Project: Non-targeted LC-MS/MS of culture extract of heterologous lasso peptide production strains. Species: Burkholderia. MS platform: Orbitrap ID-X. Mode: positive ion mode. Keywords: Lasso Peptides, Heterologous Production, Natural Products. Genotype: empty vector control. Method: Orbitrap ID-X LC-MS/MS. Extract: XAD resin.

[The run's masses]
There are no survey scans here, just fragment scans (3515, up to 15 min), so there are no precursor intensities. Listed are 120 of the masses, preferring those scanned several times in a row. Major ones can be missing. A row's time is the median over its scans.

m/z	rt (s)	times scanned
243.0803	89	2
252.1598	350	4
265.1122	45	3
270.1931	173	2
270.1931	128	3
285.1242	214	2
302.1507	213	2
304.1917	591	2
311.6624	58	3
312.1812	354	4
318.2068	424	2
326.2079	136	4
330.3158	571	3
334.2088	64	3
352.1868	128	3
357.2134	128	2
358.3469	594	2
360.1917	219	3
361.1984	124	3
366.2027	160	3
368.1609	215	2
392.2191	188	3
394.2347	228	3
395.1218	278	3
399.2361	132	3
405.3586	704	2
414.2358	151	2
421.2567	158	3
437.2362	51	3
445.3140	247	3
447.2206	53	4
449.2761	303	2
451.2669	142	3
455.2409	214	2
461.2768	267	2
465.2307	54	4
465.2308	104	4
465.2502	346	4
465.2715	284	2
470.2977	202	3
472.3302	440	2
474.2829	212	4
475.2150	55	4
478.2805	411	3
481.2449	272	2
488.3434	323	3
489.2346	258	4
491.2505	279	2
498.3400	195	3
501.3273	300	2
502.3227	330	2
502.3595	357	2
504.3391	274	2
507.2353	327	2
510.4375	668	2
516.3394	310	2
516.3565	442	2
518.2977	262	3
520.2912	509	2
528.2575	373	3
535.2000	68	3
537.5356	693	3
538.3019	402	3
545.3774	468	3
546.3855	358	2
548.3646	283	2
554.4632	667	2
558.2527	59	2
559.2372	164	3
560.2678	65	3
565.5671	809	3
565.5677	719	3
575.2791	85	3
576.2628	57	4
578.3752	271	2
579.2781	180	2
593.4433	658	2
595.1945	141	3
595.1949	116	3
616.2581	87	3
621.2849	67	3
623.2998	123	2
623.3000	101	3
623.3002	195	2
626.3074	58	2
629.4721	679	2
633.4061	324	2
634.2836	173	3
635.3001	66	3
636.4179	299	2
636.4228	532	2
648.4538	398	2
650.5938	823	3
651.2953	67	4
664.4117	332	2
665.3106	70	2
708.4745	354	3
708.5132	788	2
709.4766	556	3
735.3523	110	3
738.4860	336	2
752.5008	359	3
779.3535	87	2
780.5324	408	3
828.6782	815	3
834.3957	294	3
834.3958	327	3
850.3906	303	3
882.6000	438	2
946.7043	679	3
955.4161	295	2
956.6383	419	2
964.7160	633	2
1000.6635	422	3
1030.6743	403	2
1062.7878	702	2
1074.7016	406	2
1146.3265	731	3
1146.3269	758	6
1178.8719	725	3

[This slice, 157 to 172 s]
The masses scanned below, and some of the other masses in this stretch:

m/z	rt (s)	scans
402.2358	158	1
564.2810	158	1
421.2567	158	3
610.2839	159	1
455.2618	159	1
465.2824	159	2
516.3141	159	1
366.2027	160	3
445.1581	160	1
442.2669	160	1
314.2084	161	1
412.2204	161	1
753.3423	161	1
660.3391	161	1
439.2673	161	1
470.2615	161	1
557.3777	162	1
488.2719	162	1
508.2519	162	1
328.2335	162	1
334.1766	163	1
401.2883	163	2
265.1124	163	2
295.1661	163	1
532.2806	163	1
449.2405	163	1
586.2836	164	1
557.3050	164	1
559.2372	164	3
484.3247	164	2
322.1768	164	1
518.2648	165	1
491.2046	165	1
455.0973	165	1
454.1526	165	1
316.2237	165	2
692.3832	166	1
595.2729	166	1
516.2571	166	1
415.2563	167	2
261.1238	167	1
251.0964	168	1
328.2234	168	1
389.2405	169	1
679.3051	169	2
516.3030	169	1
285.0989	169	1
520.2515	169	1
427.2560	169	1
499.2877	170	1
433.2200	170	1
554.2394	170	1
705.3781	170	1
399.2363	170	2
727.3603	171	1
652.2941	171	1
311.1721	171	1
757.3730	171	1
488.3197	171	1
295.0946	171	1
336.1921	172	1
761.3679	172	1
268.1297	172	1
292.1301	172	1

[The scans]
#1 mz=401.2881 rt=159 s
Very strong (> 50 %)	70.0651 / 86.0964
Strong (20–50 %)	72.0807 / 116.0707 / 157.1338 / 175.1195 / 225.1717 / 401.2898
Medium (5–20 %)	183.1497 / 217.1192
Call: Likely formula C18H36N6O4 ([M+H]+, ion C18H37N6O4+).
Assigned peaks:
  70.0651: C4H8N+
  72.0807: C4H10N+
  86.0964: C5H12N+
  116.0707: C5H10NO2+
  157.1338: C8H17N2O+
  175.1195: C6H15N4O2+
  183.1497: C10H19N2O+
  225.1717: C11H21N4O+
  401.2898: precursor

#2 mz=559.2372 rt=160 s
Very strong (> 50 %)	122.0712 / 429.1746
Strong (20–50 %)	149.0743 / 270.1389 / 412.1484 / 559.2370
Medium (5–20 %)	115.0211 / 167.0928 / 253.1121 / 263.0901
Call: Likely formula C23H38N6O6S2 ([M+H]+, ion C23H39N6O6S2+).
Possible structures for C23H38N6O6S2 [M+H]+ (probability):
  CC(=C(CCO)SSCCNC(=O)CCNC(=O)C(O)C(C)(C)CO)N(C=O)Cc1cnc(C)nc1N (in silico): 0.10
  not listed: 0.90
Assigned peaks:
  115.0211: C5H7OS+
  122.0712: C6H8N3+
  149.0743: C5H13N2OS+
  167.0928: C7H11N4O+
  253.1121: C11H17N4OS+
  263.0901: C12H13N3O4+•
  270.1389: C11H20N5OS+
  412.1484: C17H26N5O3S2+
  429.1746: C17H29N6O3S2+
  559.2370: precursor

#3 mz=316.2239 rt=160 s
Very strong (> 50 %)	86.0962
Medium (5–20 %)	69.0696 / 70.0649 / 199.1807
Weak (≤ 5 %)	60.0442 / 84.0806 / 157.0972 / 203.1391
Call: Likely formula C15H29N3O4 ([M+H]+, ion C15H30N3O4+). Class: Polypeptides.
Possible structures for C15H29N3O4 [M+H]+ (probability):
  Ile-Ile-Ala, CCC(C)C(N)C(=O)NC(C(=O)NC(C)C(=O)O)C(C)CC: 0.08
  Leu-Leu-Ala, CC(C)CC(N)C(=O)NC(CC(C)C)C(=O)NC(C)C(=O)O: 0.06
  Ile-Leu-Ala, CCC(C)C(N)C(=O)NC(CC(C)C)C(=O)NC(C)C(=O)O: 0.06
  Leu-Ile-Ala, CCC(C)C(NC(=O)C(N)CC(C)C)C(=O)NC(C)C(=O)O: 0.05
  not listed: 0.75
Assigned peaks:
  69.0696: C5H9+
  70.0649: C4H8N+
  86.0962: C5H12N+
  199.1807: C11H23N2O+

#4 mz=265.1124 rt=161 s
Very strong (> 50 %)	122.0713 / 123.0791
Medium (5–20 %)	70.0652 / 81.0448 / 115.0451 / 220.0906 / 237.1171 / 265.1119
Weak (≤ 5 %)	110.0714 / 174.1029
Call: The ion is C12H17N4OS+.
Assigned peaks:
  70.0652: C4H8N+
  81.0448: C4H5N2+
  110.0714: C5H8N3+
  122.0713: C6H8N3+
  123.0791: C6H9N3+•
  174.1029: C10H12N3+
  220.0906: C11H14N3S+
  237.1171: C11H17N4S+
  265.1119: precursor

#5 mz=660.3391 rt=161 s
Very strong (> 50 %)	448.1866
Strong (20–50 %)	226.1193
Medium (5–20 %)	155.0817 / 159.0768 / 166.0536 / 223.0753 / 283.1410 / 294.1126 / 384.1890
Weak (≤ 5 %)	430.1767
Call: By mass alone: 159.0768 C6H11N2O3+, 155.0817 C7H11N2O2+.

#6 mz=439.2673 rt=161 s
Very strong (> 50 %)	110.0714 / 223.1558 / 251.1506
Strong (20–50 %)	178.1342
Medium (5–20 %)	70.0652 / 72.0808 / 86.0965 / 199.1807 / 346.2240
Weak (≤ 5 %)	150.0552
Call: Likely formula C20H34N6O5 ([M+H]+, ion C20H35N6O5+). Class: Polypeptides.
Assigned peaks:
  70.0652: C4H8N+
  72.0808: C4H10N+
  86.0965: C5H12N+
  110.0714: C5H8N3+
  178.1342: C10H16N3+
  199.1807: C11H23N2O+
  223.1558: C11H19N4O+
  251.1506: C12H19N4O2+
  346.2240: C18H28N5O2+

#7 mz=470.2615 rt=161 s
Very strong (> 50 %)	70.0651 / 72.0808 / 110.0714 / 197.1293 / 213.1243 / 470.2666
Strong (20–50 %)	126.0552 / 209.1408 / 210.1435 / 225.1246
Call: By mass alone: 126.0552 C6H8NO2+, 110.0714 C5H8N3+, 72.0808 C4H10N+, 70.0651 C4H8N+. Often a marker: 110.0714 (histidine immonium), 70.0651 (proline immonium); isomers are possible.

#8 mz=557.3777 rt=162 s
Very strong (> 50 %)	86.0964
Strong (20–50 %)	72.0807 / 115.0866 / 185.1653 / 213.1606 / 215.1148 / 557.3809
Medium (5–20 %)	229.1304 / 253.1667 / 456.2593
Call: By mass alone: 115.0866 C5H11N2O+, 86.0964 C5H12N+, 72.0807 C4H10N+. Often a marker: 86.0964 (leucine or isoleucine immonium); isomers are possible.

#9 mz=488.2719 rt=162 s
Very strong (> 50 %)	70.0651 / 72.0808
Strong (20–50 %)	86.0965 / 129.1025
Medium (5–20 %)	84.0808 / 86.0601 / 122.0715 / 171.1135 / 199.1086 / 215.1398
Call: Best ion formula, uncertain: C21H38N5O8+. This ion alone may not settle the call.
Assigned peaks:
  70.0651: C4H8N+
  72.0808: C4H10N+
  84.0808: C5H10N+
  86.0601: C4H8NO+
  86.0965: C5H12N+
  122.0715: C6H8N3+
  129.1025: C6H13N2O+
  171.1135: C8H15N2O2+
  199.1086: C9H15N2O3+
  215.1398: C10H19N2O3+

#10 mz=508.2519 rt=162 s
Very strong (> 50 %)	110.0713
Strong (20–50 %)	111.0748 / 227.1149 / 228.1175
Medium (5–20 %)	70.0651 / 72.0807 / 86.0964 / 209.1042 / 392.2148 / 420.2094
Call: Likely formula C22H33N7O7 ([M+H]+, ion C22H34N7O7+).
Possible structures for C22H33N7O7 [M+H]+ (probability):
  CCC(C)C(NC(=O)CNC(=O)C1CCC(=O)N1)C(=O)NC(Cc1cnc[nH]1)C(=O)NC(C)C(=O)O (in silico): 0.21
  not listed: 0.79
Assigned peaks:
  70.0651: C4H8N+
  72.0807: C4H10N+
  86.0964: C5H12N+
  110.0713: C5H8N3+
  209.1042: C9H13N4O2+
  227.1149: C9H15N4O3+
  392.2148: C15H30N5O7+

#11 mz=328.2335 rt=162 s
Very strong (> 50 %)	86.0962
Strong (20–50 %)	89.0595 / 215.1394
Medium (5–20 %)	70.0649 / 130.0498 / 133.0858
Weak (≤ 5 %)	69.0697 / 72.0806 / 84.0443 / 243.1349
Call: The ion is C14H34NO7+. Class: Organooxygen compounds. This scan alone may not settle the call.
Assigned peaks:
  89.0595: C4H9O2+

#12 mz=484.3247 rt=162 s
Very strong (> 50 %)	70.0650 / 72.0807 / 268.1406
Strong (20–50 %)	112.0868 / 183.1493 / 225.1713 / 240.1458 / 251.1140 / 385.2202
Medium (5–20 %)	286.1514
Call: Best ion formula, uncertain: C22H42N7O5+.
Assigned peaks:
  70.0650: C4H8N+
  72.0807: C4H10N+
  112.0868: C5H10N3+
  183.1493: C10H19N2O+
  225.1713: C11H21N4O+
  240.1458: C10H18N5O2+
  251.1140: C11H15N4O3+
  268.1406: C11H18N5O3+
  286.1514: C11H20N5O4+
  385.2202: C16H29N6O5+

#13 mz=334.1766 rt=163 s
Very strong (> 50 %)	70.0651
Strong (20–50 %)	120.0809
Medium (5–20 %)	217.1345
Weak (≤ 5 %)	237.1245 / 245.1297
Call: [M+H]+ of C17H23N3O4; a weak lead is Pro-Phe-Ala, CC(NC(=O)C(Cc1ccccc1)NC(=O)C1CCCN1)C(=O)O or something close to it.
Assigned peaks:
  70.0651: C4H8N+
  120.0809: C8H10N+
  217.1345: C13H17N2O+
  237.1245: C12H17N2O3+

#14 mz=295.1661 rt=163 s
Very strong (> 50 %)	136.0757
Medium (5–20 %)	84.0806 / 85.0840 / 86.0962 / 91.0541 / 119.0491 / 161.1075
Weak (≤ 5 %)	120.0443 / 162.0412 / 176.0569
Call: Level 3: C15H22N2O4 | [M+H]+ | H-Tyr-Leu-OH or isomer | CC(C)CC(NC(=O)C(N)Cc1ccc(O)cc1)C(=O)O The spectrum does not separate it from H-Tyr-Ile-OH (CCC(C)C(NC(=O)C(N)Cc1ccc(O)cc1)C(=O)O).
Assigned peaks:
  84.0806: C5H10N+
  86.0962: C5H12N+
  91.0541: C7H7+
  119.0491: C8H7O+
  136.0757: C8H10NO+

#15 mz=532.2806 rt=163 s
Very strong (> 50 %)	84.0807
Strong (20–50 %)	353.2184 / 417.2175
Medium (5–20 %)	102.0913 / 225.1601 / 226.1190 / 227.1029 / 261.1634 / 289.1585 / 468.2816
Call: By mass alone: 102.0913 C5H12NO+, 84.0807 C5H10N+. Often a marker: 84.0807 (lysine or pipecolate immonium); isomers are possible.

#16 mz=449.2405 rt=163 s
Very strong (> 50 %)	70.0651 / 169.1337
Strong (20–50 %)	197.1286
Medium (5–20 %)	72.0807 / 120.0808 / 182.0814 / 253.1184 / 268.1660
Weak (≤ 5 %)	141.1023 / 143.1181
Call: Likely formula C22H32N4O6 ([M+H]+, ion C22H33N4O6+). Class: Polypeptides.
Possible structures for C22H32N4O6 [M+H]+ (probability):
  CC(NC(=O)C(NC(=O)C1CCCN1)C(C)C)C(=O)NC(Cc1ccc(O)cc1)C(=O)O (in silico): 0.22
  not listed: 0.78
Assigned peaks:
  70.0651: C4H8N+
  72.0807: C4H10N+
  120.0808: C8H10N+
  141.1023: C7H13N2O+
  143.1181: C7H15N2O+
  169.1337: C9H17N2O+
  182.0814: C9H12NO3+
  197.1286: C10H17N2O2+
  253.1184: C12H17N2O4+
  268.1660: C13H22N3O3+

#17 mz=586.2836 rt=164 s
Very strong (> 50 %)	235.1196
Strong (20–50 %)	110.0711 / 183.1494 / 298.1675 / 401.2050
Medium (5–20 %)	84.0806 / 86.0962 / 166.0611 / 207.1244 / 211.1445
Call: By mass alone: 110.0711 C5H8N3+, 86.0962 C5H12N+, 84.0806 C5H10N+. Often a marker: 110.0711 (histidine immonium); isomers are possible.

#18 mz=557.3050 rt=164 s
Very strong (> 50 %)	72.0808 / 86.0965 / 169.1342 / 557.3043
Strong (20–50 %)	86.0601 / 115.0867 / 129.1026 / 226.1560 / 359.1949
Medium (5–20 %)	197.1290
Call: Best ion formula, uncertain: C23H41N8O8+. This ion alone may not settle the call.
Assigned peaks:
  72.0808: C4H10N+
  86.0601: C4H8NO+
  86.0965: C5H12N+
  115.0867: C5H11N2O+
  129.1026: C6H13N2O+
  169.1342: C9H17N2O+
  197.1290: C10H17N2O2+
  226.1560: C11H20N3O2+
  557.3043: precursor

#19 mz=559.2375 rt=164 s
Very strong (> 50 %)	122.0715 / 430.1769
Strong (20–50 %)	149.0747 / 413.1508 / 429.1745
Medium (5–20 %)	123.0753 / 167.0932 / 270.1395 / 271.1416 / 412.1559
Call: Likely formula C23H38N6O6S2 ([M+H]+, ion C23H39N6O6S2+). This scan alone may not settle the call.
Assigned peaks:
  122.0715: C6H8N3+
  149.0747: C5H13N2OS+
  167.0932: C7H11N4O+
  413.1508: C20H23N5O3S+•
  429.1745: C17H29N6O3S2+
  430.1769: C17H28N5O6S+

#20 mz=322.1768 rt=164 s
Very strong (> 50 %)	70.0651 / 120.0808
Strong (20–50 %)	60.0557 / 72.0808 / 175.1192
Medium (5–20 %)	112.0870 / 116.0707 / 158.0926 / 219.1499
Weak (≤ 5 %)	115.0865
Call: [M+H]+ of C16H23N3O4; a weak lead is Val-Phe-Gly, CC(C)C(N)C(=O)NC(Cc1ccccc1)C(=O)NCC(=O)O or something close to it. Class: Polypeptides.
Assigned peaks:
  70.0651: C4H8N+
  72.0808: C4H10N+
  112.0870: C5H10N3+
  115.0865: C5H11N2O+
  116.0707: C5H10NO2+
  120.0808: C8H10N+
  158.0926: C6H12N3O2+
  219.1499: C13H19N2O+

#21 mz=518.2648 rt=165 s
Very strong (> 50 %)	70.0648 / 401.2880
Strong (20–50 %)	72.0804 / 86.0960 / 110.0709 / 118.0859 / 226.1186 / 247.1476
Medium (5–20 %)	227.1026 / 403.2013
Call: By mass alone: 118.0859 C5H12NO2+, 110.0709 C5H8N3+, 86.0960 C5H12N+, 72.0804 C4H10N+, 70.0648 C4H8N+. Often a marker: 110.0709 (histidine immonium), 86.0960 (leucine or isoleucine immonium), 70.0648 (proline immonium); isomers are possible.

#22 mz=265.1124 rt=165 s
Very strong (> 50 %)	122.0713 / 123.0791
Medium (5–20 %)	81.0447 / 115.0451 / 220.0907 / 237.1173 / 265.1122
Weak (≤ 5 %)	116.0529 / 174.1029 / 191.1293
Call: The ion is C12H17N4OS+.
Assigned peaks:
  81.0447: C4H5N2+
  116.0529: C5H10NS+
  122.0713: C6H8N3+
  123.0791: C6H9N3+•
  174.1029: C10H12N3+
  220.0907: C11H14N3S+
  237.1173: C11H17N4S+
  265.1122: precursor

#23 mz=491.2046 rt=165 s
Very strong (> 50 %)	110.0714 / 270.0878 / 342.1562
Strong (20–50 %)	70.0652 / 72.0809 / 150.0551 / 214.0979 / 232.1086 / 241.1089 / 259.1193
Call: Best ion formula, uncertain: C25H27N6O5+.
Assigned peaks:
  70.0652: C4H8N+
  72.0809: C4H10N+
  110.0714: C5H8N3+
  150.0551: C8H8NO2+
  214.0979: C12H12N3O+
  232.1086: C12H14N3O2+
  241.1089: C13H13N4O+
  259.1193: C13H15N4O2+
  270.0878: C14H12N3O3+
  342.1562: C17H20N5O3+

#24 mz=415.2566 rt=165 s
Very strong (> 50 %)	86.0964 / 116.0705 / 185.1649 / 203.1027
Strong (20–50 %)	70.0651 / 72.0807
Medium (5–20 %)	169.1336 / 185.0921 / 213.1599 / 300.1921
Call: Likely formula C19H34N4O6 ([M+H]+, ion C19H35N4O6+). Class: Polypeptides.
Possible structures for C19H34N4O6 [M+H]+ (probability):
  CCC(C)C(N)C(=O)NC(C(=O)N1CCCC1C(=O)NC(CO)C(=O)O)C(C)C (in silico): 0.16
  CCC(C)C(NC(=O)C(N)C(C)C)C(=O)N1CCCC1C(=O)NC(CO)C(=O)O (in silico): 0.04
  not listed: 0.80
Assigned peaks:
  70.0651: C4H8N+
  72.0807: C4H10N+
  86.0964: C5H12N+
  116.0705: C5H10NO2+
  169.1336: C9H17N2O+
  185.0921: C8H13N2O3+
  185.1649: C10H21N2O+
  203.1027: C8H15N2O4+
  213.1599: C11H21N2O2+
  300.1921: C14H26N3O4+

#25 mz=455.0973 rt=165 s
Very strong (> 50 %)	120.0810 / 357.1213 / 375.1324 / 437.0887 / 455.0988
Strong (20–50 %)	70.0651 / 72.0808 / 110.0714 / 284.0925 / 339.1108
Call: The ion is C17H20N4O9P+.
Assigned peaks:
  70.0651: C4H8N+
  72.0808: C4H10N+
  110.0714: C5H8N3+
  120.0810: C8H10N+
  284.0925: C16H14NO4+
  339.1108: C15H20N2O5P+
  455.0988: precursor

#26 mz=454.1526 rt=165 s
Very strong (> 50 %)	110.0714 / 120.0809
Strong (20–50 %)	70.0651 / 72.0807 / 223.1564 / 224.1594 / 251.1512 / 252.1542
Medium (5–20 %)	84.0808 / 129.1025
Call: By mass alone: 129.1025 C6H13N2O+, 120.0809 C8H10N+, 110.0714 C5H8N3+, 84.0808 C5H10N+, 72.0807 C4H10N+, 70.0651 C4H8N+. Often a marker: 120.0809 (phenylalanine immonium), 110.0714 (histidine immonium), 70.0651 (proline immonium); isomers are possible.

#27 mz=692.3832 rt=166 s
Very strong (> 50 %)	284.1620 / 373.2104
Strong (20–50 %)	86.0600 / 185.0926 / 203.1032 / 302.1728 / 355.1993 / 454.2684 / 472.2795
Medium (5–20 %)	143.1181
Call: By mass alone: 143.1181 C7H15N2O+, 86.0600 C4H8NO+.

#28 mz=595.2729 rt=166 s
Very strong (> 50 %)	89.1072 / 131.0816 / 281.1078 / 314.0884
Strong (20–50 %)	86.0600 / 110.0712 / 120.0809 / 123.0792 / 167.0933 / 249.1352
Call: By mass alone: 131.0816 C5H11N2O2+, 120.0809 C8H10N+, 110.0712 C5H8N3+, 89.1072 C4H13N2+, 86.0600 C4H8NO+. Often a marker: 120.0809 (phenylalanine immonium), 110.0712 (histidine immonium); isomers are possible.

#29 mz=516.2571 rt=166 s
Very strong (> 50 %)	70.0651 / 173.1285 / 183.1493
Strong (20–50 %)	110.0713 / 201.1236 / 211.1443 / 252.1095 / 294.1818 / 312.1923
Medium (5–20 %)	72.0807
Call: Likely formula C24H33N7O6 ([M+H]+, ion C24H34N7O6+).
Possible structures for C24H33N7O6 [M+H]+ (probability):
  CC(C)CC(NC(=O)C1CCCN1C(=O)C(Cc1ccc(O)cc1)NC(=O)C=[N+]=[N-])C(=O)NCC(N)=O: 0.20
  not listed: 0.80
Assigned peaks:
  70.0651: C4H8N+
  72.0807: C4H10N+
  110.0713: C5H8N3+
  173.1285: C8H17N2O2+
  183.1493: C10H19N2O+
  201.1236: C9H17N2O3+
  211.1443: C11H19N2O2+
  252.1095: C10H14N5O3+
  294.1818: C15H24N3O3+

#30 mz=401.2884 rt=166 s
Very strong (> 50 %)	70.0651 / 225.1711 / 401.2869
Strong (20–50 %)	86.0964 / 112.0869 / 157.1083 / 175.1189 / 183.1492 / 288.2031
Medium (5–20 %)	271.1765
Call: The ion is C18H37N6O4+. Class: Polypeptides.
Assigned peaks:
  70.0651: C4H8N+
  86.0964: C5H12N+
  112.0869: C5H10N3+
  157.1083: C6H13N4O+
  175.1189: C6H15N4O2+
  183.1492: C10H19N2O+
  225.1711: C11H21N4O+
  271.1765: C12H23N4O3+
  288.2031: C12H26N5O3+
  401.2869: precursor

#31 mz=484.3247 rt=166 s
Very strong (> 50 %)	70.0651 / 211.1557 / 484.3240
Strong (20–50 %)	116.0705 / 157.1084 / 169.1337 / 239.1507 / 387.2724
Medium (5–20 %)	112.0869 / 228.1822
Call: Tentative formulas, best first: C22H42N7O5+, score 0.24. By mass alone: 169.1337 C9H17N2O+, 157.1084 C6H13N4O+, 116.0705 C5H10NO2+, 112.0869 C5H10N3+, 70.0651 C4H8N+. Often a marker: 70.0651 (proline immonium); isomers are possible.

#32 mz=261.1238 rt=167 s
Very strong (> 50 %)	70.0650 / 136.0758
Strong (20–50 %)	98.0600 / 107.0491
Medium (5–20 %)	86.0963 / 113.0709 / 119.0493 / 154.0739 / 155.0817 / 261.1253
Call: [M+H]+, C14H16N2O3, O=C1C(Cc2ccc(O)cc2)N=C(O)C2CCCN12, cyclo(tyrosyl-prolyl) [level 2].
Assigned peaks:
  70.0650: C4H8N+ pyrrolinium (proline/pyrrolidine immonium)
  98.0600: C5H8NO+
  107.0491: C7H7O+ hydroxybenzyl
  113.0709: C5H9N2O+
  119.0493: C8H7O+
  136.0758: C8H10NO+ tyrosine immonium
  155.0817: C7H11N2O2+ (*C1N=C(O)C2CCCN2C1=O)
  261.1253: precursor

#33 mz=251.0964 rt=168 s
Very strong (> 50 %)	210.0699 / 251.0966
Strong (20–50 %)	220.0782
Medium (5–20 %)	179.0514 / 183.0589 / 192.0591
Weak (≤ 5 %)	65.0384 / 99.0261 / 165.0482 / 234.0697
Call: The ion is C11H15N4OS+.
Assigned peaks:
  99.0261: C5H7S+
  179.0514: C8H9N3S+•
  183.0589: C8H11N2OS+
  192.0591: C9H10N3S+
  210.0699: C9H12N3OS+
  220.0782: C10H12N4S+•
  251.0966: precursor

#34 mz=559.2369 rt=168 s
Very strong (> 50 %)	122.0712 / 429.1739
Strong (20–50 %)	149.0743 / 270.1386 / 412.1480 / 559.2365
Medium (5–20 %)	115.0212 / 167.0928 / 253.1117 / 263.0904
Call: Likely formula C23H38N6O6S2 ([M+H]+, ion C23H39N6O6S2+).
Possible structures for C23H38N6O6S2 [M+H]+ (probability):
  CC(=C(CCO)SSCCNC(=O)CCNC(=O)C(O)C(C)(C)CO)N(C=O)Cc1cnc(C)nc1N (in silico): 0.10
  not listed: 0.90
Assigned peaks:
  115.0212: C5H7OS+
  122.0712: C6H8N3+
  149.0743: C5H13N2OS+
  167.0928: C7H11N4O+
  253.1117: C11H17N4OS+
  263.0904: C12H13N3O4+•
  270.1386: C11H20N5OS+
  412.1480: C17H26N5O3S2+
  429.1739: C17H29N6O3S2+
  559.2365: precursor

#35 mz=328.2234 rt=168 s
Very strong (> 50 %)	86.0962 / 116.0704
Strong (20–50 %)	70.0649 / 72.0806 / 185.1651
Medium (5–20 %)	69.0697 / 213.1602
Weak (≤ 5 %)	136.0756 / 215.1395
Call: Likely formula C16H29N3O4 ([M+H]+, ion C16H30N3O4+).
Possible structures for C16H29N3O4 [M+H]+ (probability):
  Ile-Val-Pro, CCC(C)C(N)C(=O)NC(C(=O)N1CCCC1C(=O)O)C(C)C: 0.10
  Val-Ile-Pro, CCC(C)C(NC(=O)C(N)C(C)C)C(=O)N1CCCC1C(=O)O: 0.08
  Leu-Val-Pro, CC(C)CC(N)C(=O)NC(C(=O)N1CCCC1C(=O)O)C(C)C: 0.06
  Val-Leu-Pro, CC(C)CC(NC(=O)C(N)C(C)C)C(=O)N1CCCC1C(=O)O: 0.04
  not listed: 0.72
Assigned peaks:
  69.0697: C5H9+
  70.0649: C4H8N+
  72.0806: C4H10N+
  86.0962: C5H12N+
  116.0704: C5H10NO2+
  185.1651: C10H21N2O+
  213.1602: C11H21N2O2+

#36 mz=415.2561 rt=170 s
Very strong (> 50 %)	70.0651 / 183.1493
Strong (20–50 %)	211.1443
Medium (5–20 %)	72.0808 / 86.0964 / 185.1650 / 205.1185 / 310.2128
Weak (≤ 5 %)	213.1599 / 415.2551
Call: Likely formula C19H34N4O6 ([M+H]+, ion C19H35N4O6+).
Possible structures for C19H34N4O6 [M+H]+ (probability):
  CCC(C)C(NC(=O)C1CCCN1)C(=O)NC(C(=O)NC(CO)C(=O)O)C(C)C (in silico): 0.12
  CC(C)CC(NC(=O)C1CCCN1)C(=O)NC(C(=O)NC(CO)C(=O)O)C(C)C (in silico): 0.05
  not listed: 0.83
Assigned peaks:
  70.0651: C4H8N+
  72.0808: C4H10N+
  86.0964: C5H12N+
  183.1493: C10H19N2O+
  185.1650: C10H21N2O+
  205.1185: C8H17N2O4+
  211.1443: C11H19N2O2+
  213.1599: C11H21N2O2+
  310.2128: C16H28N3O3+
  415.2551: precursor

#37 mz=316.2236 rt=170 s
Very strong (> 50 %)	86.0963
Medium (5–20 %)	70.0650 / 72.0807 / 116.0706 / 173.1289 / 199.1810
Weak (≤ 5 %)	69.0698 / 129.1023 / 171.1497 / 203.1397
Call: Likely formula C15H29N3O4 ([M+H]+, ion C15H30N3O4+).
Assigned peaks:
  69.0698: C5H9+
  70.0650: C4H8N+
  72.0807: C4H10N+
  86.0963: C5H12N+
  116.0706: C5H10NO2+
  173.1289: C8H17N2O2+
  199.1810: C11H23N2O+
  203.1397: C9H19N2O3+

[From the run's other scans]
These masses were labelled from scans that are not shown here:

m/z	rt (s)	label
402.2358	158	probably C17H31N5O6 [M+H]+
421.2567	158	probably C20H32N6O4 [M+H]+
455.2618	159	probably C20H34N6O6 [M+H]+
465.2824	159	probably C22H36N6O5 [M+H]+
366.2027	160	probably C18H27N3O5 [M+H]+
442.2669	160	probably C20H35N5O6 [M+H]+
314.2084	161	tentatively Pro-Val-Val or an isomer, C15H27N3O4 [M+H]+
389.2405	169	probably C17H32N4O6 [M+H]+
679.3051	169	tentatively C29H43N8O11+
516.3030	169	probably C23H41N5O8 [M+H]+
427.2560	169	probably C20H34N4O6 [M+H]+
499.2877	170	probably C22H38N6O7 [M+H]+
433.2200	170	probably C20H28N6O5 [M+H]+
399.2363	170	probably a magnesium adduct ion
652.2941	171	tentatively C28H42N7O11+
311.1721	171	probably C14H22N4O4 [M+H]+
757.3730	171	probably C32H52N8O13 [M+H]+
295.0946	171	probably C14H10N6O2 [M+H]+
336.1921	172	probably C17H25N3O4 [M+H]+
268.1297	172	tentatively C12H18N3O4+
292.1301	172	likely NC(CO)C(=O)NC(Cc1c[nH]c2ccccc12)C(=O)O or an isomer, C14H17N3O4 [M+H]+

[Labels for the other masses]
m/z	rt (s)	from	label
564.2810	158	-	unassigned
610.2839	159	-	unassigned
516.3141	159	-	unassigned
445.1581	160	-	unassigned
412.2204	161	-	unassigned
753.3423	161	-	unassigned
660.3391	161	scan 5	unassigned
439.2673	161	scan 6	probably C20H34N6O5 [M+H]+
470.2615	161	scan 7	unassigned
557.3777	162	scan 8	unassigned
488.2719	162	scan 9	tentatively C21H38N5O8+
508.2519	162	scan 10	probably C22H33N7O7 [M+H]+
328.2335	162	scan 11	probably C14H34NO7+
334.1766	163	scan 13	tentatively Pro-Phe-Ala or an isomer, C17H23N3O4 [M+H]+
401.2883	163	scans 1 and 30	probably C18H36N6O4 [M+H]+
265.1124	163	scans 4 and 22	C12H17N4OS+
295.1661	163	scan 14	tentatively H-Tyr-Leu-OH or an isomer, C15H22N2O4 [M+H]+
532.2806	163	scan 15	unassigned
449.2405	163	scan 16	probably C22H32N4O6 [M+H]+
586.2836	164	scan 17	unassigned
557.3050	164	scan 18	tentatively C23H41N8O8+
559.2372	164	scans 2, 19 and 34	probably C23H38N6O6S2 [M+H]+
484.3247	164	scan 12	tentatively C22H42N7O5+
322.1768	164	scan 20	tentatively Val-Phe-Gly or an isomer, C16H23N3O4 [M+H]+
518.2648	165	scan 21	unassigned
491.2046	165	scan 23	tentatively C25H27N6O5+
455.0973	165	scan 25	C17H20N4O9P+
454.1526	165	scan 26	unassigned
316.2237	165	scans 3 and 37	probably C15H29N3O4 [M+H]+
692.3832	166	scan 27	unassigned
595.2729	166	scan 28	unassigned
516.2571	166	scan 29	probably C24H33N7O6 [M+H]+
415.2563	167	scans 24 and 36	probably C19H34N4O6 [M+H]+
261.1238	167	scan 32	putatively cyclo(tyrosyl-prolyl), C14H16N2O3 [M+H]+
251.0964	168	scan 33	C11H15N4OS+
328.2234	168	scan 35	probably C16H29N3O4 [M+H]+
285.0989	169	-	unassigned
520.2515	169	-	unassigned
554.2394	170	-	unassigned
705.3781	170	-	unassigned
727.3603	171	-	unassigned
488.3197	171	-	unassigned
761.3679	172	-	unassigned